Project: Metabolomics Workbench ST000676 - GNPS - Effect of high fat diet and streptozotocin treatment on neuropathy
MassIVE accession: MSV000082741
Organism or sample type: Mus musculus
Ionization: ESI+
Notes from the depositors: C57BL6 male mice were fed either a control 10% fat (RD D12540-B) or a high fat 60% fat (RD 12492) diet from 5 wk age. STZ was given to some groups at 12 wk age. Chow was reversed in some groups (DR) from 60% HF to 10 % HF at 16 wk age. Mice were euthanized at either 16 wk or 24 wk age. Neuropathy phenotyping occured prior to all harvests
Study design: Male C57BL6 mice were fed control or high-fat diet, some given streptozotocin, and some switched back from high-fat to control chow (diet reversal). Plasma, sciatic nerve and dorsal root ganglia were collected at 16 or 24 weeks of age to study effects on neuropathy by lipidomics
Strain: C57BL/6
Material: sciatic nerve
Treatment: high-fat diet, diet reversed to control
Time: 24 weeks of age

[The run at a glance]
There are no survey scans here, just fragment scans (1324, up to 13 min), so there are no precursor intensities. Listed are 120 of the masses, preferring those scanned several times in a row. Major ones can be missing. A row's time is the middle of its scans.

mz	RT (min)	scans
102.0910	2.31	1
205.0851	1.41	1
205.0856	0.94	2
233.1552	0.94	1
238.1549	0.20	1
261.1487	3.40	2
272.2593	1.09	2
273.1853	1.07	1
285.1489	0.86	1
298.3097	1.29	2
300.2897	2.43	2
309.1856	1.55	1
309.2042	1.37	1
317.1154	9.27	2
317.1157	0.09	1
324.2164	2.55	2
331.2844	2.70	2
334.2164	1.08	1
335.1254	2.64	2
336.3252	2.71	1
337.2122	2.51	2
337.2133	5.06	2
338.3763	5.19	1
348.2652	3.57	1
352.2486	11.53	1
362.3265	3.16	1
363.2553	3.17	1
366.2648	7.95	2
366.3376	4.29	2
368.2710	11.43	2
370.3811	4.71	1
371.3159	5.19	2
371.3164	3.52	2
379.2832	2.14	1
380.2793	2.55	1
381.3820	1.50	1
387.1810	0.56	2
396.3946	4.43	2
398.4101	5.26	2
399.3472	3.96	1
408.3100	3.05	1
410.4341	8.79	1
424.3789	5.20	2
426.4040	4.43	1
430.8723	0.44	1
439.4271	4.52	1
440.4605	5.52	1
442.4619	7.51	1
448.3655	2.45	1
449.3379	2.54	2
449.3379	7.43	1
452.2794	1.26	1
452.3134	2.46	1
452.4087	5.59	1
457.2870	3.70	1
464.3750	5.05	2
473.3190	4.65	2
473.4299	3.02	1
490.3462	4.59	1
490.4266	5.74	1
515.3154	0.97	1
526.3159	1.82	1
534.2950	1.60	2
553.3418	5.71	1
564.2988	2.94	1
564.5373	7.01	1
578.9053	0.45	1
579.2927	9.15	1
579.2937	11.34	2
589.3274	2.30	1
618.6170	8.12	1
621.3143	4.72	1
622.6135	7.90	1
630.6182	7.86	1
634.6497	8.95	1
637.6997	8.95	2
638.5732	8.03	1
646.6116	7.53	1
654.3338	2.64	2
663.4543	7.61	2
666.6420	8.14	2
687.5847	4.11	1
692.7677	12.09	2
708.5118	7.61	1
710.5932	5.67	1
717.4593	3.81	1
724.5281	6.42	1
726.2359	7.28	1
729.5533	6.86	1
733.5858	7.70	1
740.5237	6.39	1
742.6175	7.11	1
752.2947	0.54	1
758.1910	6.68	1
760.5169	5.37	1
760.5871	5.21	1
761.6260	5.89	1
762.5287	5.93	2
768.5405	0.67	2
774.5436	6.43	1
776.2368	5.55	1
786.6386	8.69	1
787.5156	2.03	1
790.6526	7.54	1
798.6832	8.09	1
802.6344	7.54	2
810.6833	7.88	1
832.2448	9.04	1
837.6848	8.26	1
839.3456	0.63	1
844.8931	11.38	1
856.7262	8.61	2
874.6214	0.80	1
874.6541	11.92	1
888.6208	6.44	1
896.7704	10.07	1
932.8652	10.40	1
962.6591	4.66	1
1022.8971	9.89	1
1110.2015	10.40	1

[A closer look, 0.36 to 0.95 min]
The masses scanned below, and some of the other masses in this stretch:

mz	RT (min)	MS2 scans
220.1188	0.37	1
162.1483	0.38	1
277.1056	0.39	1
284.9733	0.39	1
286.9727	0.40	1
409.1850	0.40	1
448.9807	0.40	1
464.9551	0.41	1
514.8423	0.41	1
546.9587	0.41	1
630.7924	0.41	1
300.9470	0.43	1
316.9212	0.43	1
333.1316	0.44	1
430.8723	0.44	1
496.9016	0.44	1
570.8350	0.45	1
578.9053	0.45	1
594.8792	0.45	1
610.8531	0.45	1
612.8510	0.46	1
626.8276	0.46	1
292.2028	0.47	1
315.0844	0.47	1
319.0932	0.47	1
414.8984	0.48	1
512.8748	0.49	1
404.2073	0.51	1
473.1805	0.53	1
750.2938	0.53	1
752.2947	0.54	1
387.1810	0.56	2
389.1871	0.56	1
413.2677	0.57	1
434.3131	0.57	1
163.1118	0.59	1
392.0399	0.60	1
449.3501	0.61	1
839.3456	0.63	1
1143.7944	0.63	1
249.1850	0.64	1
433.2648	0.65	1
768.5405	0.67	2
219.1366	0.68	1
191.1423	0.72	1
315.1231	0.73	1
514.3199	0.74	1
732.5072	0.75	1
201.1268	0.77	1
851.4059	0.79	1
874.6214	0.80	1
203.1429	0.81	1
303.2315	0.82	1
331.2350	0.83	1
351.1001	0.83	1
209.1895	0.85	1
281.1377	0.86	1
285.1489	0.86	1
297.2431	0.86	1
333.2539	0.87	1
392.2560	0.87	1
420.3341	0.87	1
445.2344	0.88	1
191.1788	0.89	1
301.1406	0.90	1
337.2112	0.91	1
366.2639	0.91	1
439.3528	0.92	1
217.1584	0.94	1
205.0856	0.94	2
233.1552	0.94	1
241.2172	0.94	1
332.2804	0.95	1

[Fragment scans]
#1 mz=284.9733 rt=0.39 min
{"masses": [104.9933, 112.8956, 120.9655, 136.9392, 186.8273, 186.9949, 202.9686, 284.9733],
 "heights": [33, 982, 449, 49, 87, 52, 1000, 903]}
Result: Reads as inorganic or metal-containing ion. Estimated probability 0.80.

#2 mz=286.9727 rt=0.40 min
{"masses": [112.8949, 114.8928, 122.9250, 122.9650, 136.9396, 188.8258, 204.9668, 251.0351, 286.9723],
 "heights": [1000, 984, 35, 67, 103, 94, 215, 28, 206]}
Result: Reads as inorganic or metal-containing ion. Estimated probability 0.80.

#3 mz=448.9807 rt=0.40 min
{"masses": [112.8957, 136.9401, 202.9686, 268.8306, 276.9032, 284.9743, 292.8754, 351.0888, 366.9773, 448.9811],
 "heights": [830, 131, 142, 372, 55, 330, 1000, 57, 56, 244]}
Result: Reads as inorganic or metal-containing ion. Estimated probability 0.80.

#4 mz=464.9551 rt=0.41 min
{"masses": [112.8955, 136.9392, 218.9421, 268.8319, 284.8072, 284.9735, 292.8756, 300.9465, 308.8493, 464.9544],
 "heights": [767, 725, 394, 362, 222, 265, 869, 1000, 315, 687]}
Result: Reads as inorganic or metal-containing ion. Estimated probability 0.80.

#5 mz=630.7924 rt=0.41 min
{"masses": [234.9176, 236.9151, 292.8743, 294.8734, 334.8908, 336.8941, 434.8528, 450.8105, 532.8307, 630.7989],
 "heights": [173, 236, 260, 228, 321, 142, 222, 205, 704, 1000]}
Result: Reads as inorganic or metal-containing ion. Estimated probability 0.80.

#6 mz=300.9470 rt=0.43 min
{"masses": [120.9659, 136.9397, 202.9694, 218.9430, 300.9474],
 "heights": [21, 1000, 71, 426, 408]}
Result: Reads as inorganic or metal-containing ion. Estimated probability 0.80.

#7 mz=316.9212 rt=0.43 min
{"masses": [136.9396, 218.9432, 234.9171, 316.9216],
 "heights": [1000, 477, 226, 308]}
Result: Reads as salt cluster ion (C4H9O8PNaK2+). Estimated probability 0.97.

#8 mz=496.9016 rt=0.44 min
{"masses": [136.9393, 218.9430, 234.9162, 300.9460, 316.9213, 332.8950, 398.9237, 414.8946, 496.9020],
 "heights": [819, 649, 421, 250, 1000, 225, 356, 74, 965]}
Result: Reads as inorganic or metal-containing ion. Estimated probability 0.80.

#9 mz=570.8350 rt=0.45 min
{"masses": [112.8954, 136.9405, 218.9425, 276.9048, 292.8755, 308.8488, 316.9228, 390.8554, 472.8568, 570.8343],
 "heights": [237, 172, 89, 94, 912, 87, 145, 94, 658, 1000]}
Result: Reads as inorganic or metal-containing ion. Estimated probability 0.80.

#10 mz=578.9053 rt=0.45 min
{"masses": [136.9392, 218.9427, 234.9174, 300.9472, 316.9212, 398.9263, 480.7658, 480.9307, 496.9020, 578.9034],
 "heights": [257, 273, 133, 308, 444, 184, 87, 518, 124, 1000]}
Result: Reads as inorganic or metal-containing ion. Estimated probability 0.80.

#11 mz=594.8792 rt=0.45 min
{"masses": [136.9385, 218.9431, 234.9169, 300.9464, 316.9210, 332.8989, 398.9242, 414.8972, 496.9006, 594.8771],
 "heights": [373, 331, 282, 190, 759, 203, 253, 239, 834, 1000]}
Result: Reads as inorganic or metal-containing ion. Estimated probability 0.80.

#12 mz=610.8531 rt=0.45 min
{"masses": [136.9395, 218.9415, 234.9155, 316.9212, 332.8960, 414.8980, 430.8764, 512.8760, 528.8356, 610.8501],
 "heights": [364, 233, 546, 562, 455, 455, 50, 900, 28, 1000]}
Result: Reads as inorganic or metal-containing ion. Estimated probability 0.80.

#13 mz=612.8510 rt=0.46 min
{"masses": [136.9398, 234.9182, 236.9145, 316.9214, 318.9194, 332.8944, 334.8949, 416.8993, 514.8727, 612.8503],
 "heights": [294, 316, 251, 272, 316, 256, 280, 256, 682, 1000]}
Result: Reads as inorganic or metal-containing ion. Estimated probability 0.80.

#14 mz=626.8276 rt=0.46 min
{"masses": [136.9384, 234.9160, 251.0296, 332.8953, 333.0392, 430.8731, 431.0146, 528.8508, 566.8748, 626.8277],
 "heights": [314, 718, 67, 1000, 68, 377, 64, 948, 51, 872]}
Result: Reads as inorganic or metal-containing ion. Estimated probability 0.80.

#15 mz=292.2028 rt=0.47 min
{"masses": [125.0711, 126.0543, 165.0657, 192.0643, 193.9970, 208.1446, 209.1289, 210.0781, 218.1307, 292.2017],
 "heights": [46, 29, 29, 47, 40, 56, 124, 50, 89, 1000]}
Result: Ion formula probably C16H26N3O2+. Estimated probability 0.54.
Assigned peaks:
- 125.0711 = C6H9N2O+ (C10H17NO lost)
- 126.0543 = C6H8NO2+ (C10H18N2 lost)
- 165.0657 = C8H9N2O2+ (C8H17N lost)
- 208.1446 = C11H18N3O+ (C5H8O lost)
- 209.1289 = C11H17N2O2+ (C5H9N lost)
- 218.1307 = C14H18O2+•
- 292.2017 = C16H26N3O2+ (precursor)
Chance of each structure for C16H25N3O2 [M+H]+:
- Cc1cc(NC(=O)C(C)(C)C)ncc1NC(=O)C(C)(C)C: 0.21
- none of these: 0.79

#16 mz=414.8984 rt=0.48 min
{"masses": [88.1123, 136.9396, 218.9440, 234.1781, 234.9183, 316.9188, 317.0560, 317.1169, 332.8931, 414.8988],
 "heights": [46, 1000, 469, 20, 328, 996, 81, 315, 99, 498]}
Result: Reads as inorganic or metal-containing ion. Estimated probability 0.80.

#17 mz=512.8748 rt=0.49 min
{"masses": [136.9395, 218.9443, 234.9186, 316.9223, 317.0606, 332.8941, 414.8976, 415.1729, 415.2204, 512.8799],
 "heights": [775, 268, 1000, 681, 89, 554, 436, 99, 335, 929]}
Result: Reads as inorganic or metal-containing ion. Estimated probability 0.80.

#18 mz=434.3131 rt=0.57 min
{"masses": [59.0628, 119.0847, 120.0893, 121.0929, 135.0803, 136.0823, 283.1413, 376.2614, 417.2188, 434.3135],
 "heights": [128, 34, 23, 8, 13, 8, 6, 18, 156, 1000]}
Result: Ion formula probably C23H40N5O3+. This ion alone may not settle the call.

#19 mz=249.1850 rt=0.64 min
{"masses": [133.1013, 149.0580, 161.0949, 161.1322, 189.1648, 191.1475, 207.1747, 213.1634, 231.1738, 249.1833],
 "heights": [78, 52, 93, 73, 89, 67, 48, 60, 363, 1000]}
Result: Likely formula C16H24O2 ([M+H]+, ion C16H25O2+). Estimated probability 0.78.
Assigned peaks:
- 133.1013 = C10H13+ (C6H12O2 lost)
- 161.0949 = C11H13O+ (C5H12O lost)
- 161.1322 = C12H17+ (C4H8O2 lost)
- 189.1648 = C14H21+ (C2H4O2 lost)
- 207.1747 = C14H23O+ (C2H2O lost)
- 213.1634 = C16H21+ (2 H2O lost)
- 231.1738 = C16H23O+ (H2O lost)
- 249.1833 = C16H25O2+ (precursor)

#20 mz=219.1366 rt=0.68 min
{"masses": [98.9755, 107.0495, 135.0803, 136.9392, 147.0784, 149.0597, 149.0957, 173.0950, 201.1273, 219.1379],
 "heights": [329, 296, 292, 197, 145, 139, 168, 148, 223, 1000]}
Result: Likely formula C14H18O2 ([M+H]+, ion C14H19O2+). Estimated probability 0.74.
Assigned peaks:
- 107.0495 = C7H7O+ (C7H12O lost)
- 135.0803 = C9H11O+ (C5H8O lost)
- 149.0597 = C9H9O2+ (C5H10 lost)
- 149.0957 = C10H13O+ (C4H6O lost)
- 173.0950 = C12H13O+ (C2H6O lost)
- 201.1273 = C14H17O+ (H2O lost)
- 219.1379 = C14H19O2+ (precursor)

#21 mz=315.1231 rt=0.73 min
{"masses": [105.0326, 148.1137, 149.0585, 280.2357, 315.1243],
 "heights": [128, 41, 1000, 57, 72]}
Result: Likely Diethylene glycol dibenzoate, O=C(OCCOCCOC(=O)c1ccccc1)c1ccccc1 (C18H18O5, [M+H]+). Estimated probability 0.88.
Assigned peaks:
- 105.0326 = C7H5O+ benzoyl
- 149.0585 = C9H9O2+ (piece *CCOC(=O)c1ccccc1)
- 315.1243 = C18H19O5+ (precursor)
Chance of each structure for C18H18O5 [M+H]+:
- Diethylene glycol dibenzoate, O=C(OCCOCCOC(=O)c1ccccc1)c1ccccc1: 0.88
- none of these: 0.12

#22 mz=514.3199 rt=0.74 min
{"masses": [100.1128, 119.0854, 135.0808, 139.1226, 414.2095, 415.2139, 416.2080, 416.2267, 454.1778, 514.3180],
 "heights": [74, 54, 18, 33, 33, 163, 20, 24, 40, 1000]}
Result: Low-mass fragments fit 139.1226 C8H15N2+, 135.0808 C9H11O+, 119.0854 C9H11+, 100.1128 C6H14N+.

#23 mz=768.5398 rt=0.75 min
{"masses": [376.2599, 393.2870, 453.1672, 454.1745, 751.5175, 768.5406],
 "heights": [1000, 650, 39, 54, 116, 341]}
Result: Likely formula C21H33N3O3 ([2M+NH4]+, ion C42H70N7O6+). This ion alone may not settle the call. Estimated probability 0.70.
Assigned peaks:
- 376.2599 = C21H34N3O3+
- 768.5406 = C42H70N7O6+ (precursor)

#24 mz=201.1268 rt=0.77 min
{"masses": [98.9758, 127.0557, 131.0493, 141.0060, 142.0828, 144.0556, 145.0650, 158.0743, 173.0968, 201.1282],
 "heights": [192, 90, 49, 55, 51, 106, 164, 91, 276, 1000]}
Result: Ion formula probably C14H17O+. This ion alone may not settle the call.

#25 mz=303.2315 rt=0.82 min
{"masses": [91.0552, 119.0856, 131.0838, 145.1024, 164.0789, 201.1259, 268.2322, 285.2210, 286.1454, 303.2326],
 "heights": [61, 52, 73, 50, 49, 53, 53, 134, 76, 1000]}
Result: The ion is C20H31O2+.

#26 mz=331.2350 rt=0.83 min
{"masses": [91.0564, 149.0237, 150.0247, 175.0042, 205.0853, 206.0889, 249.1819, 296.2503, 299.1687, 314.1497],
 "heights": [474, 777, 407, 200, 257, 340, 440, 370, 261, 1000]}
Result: No annotation.

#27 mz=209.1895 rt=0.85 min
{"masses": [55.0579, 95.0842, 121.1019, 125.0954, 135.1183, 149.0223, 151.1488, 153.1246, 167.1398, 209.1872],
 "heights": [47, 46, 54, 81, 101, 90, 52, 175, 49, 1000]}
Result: Low-mass fragments fit 151.1488 C11H19+, 121.1019 C9H13+.

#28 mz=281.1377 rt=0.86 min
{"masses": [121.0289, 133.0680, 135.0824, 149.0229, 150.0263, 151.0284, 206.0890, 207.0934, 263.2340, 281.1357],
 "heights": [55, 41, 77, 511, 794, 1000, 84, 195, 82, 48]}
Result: The ion is C15H21O5+. A better scan would help confirm this. Some main peaks are unassigned, so the spectrum may be mixed.

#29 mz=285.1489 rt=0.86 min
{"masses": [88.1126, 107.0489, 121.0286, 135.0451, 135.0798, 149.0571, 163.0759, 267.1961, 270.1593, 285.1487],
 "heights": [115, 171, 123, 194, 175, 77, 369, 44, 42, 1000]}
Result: Likely formula C18H20O3 ([M+H]+, ion C18H21O3+). A better scan would help confirm this. Estimated probability 0.73.
Assigned peaks:
- 107.0489 = C7H7O+ (C11H14O2 lost)
- 121.0286 = C7H5O2+ (C11H16O lost)
- 135.0798 = C9H11O+ (C9H10O2 lost)
- 163.0759 = C10H11O2+ (C8H10O lost)
- 285.1487 = C18H21O3+ (precursor)

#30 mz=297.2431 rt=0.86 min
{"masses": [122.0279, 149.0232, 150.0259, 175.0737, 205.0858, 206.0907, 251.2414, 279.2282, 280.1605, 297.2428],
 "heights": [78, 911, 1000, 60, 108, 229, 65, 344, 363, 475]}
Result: Ion formula probably C18H33O3+. This ion alone may not settle the call.

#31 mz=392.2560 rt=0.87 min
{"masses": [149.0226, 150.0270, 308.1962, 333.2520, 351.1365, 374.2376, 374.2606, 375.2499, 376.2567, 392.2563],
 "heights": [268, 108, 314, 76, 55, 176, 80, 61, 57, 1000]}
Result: Likely formula C21H33N3O4 ([M+H]+, ion C21H34N3O4+). Estimated probability 0.78.
Assigned peaks:
- 149.0226 = C8H5O3+
- 308.1962 = C16H26N3O3+ (C5H8O lost)
- 333.2520 = C20H33N2O2+ (CHNO2 lost)
- 375.2499 = C21H33N3O3+•
- 392.2563 = C21H34N3O4+ (precursor)
Chance of each structure for C21H33N3O4 [M+H]+:
- CC(C)(C)C(=O)Nc1cc(NC(=O)C(C)(C)C)c(O)c(NC(=O)C(C)(C)C)c1 (in silico): 0.20
- none of these: 0.80

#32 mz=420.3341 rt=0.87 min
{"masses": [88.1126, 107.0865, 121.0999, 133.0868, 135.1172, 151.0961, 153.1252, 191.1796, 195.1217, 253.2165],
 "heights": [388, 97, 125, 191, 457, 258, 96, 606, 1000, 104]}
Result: Candidate ion formulas, none certain: C22H46NO6+, score 0.35. Low-mass fragments fit 135.1172 C10H15+, 133.0868 C6H13O3+, 88.1126 C5H14N+. Commonly read as 133.0868 (polyethylene glycol unit), though other structures fit.

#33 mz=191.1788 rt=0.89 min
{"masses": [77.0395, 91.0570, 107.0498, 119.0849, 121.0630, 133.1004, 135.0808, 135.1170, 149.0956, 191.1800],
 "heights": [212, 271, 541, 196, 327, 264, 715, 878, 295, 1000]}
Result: The ion is C14H23+. A better scan would help confirm this.

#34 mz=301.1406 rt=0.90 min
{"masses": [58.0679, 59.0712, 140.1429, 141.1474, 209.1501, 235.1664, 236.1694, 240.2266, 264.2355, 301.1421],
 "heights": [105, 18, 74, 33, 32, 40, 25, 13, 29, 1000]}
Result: Low-mass fragments fit 140.1429 C9H18N+.

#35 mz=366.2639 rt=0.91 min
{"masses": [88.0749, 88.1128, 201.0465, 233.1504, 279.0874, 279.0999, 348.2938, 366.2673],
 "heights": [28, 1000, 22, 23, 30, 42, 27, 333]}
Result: Candidate ion formulas, none certain: C21H36NO4+, score 0.85. Low-mass fragments fit 88.1128 C5H14N+.

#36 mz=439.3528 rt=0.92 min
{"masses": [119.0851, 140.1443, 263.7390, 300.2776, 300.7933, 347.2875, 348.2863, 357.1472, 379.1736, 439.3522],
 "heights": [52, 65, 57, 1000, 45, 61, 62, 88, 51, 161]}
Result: Candidate ion formulas, none certain: C25H47N2O4+, score 0.16. Low-mass fragments fit 140.1443 C9H18N+, 119.0851 C9H11+.

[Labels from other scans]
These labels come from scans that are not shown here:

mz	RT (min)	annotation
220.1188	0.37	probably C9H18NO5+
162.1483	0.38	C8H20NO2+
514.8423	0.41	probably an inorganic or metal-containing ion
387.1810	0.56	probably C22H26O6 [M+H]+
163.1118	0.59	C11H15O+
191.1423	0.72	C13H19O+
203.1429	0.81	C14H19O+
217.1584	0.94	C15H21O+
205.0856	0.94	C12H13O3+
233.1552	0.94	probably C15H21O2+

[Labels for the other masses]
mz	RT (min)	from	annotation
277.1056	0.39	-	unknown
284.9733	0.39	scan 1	probably an inorganic or metal-containing ion
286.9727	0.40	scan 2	probably an inorganic or metal-containing ion
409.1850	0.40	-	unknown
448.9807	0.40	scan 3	probably an inorganic or metal-containing ion
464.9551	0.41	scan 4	probably an inorganic or metal-containing ion
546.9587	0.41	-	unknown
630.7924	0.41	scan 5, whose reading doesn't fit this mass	unknown
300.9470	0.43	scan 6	probably an inorganic or metal-containing ion
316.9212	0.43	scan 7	probably a salt cluster ion
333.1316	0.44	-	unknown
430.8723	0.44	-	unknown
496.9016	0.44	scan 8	probably an inorganic or metal-containing ion
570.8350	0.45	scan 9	probably an inorganic or metal-containing ion
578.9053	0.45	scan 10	probably an inorganic or metal-containing ion
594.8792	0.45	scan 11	probably an inorganic or metal-containing ion
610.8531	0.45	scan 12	probably an inorganic or metal-containing ion
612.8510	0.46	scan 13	probably an inorganic or metal-containing ion
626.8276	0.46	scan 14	probably an inorganic or metal-containing ion
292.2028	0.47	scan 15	tentatively C16H26N3O2+
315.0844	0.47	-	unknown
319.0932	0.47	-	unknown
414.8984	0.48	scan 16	probably an inorganic or metal-containing ion
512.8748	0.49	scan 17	probably an inorganic or metal-containing ion
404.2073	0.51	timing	probably [M+NH4]+ of the molecule that gives 387.1810 (C22H26O6)
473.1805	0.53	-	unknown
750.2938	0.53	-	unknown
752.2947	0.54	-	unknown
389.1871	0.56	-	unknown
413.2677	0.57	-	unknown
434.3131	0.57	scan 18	tentatively C23H40N5O3+
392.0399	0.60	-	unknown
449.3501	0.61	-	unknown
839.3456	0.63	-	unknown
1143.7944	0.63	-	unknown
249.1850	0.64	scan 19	probably C16H24O2 [M+H]+
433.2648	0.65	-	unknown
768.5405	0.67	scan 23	probably C21H33N3O3 [2M+NH4]+
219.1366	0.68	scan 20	probably C14H18O2 [M+H]+
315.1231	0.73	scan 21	likely Diethylene glycol dibenzoate, C18H18O5 [M+H]+, usually a lab contaminant
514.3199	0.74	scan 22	unknown
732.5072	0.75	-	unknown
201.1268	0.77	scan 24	tentatively C14H17O+
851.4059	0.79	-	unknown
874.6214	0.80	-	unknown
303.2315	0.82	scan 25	probably C20H31O2+
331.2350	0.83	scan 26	unknown
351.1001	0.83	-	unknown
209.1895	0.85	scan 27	unknown
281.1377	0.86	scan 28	probably C15H21O5+ (the spectrum may be mixed)
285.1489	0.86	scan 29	probably C18H20O3 [M+H]+
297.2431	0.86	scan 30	tentatively C18H33O3+
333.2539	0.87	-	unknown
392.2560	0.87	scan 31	probably C21H33N3O4 [M+H]+
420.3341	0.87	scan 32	unknown
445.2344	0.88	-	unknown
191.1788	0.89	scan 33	probably C14H23+
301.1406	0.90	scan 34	unknown
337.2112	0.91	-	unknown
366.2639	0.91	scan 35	unknown
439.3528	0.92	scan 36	unknown
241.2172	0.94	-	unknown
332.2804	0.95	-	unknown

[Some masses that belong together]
- At 0.56 min, 2 masses probably come from one molecule, C22H26O6: 387.1810 [M+H]+ and 404.2073 [M+NH4]+.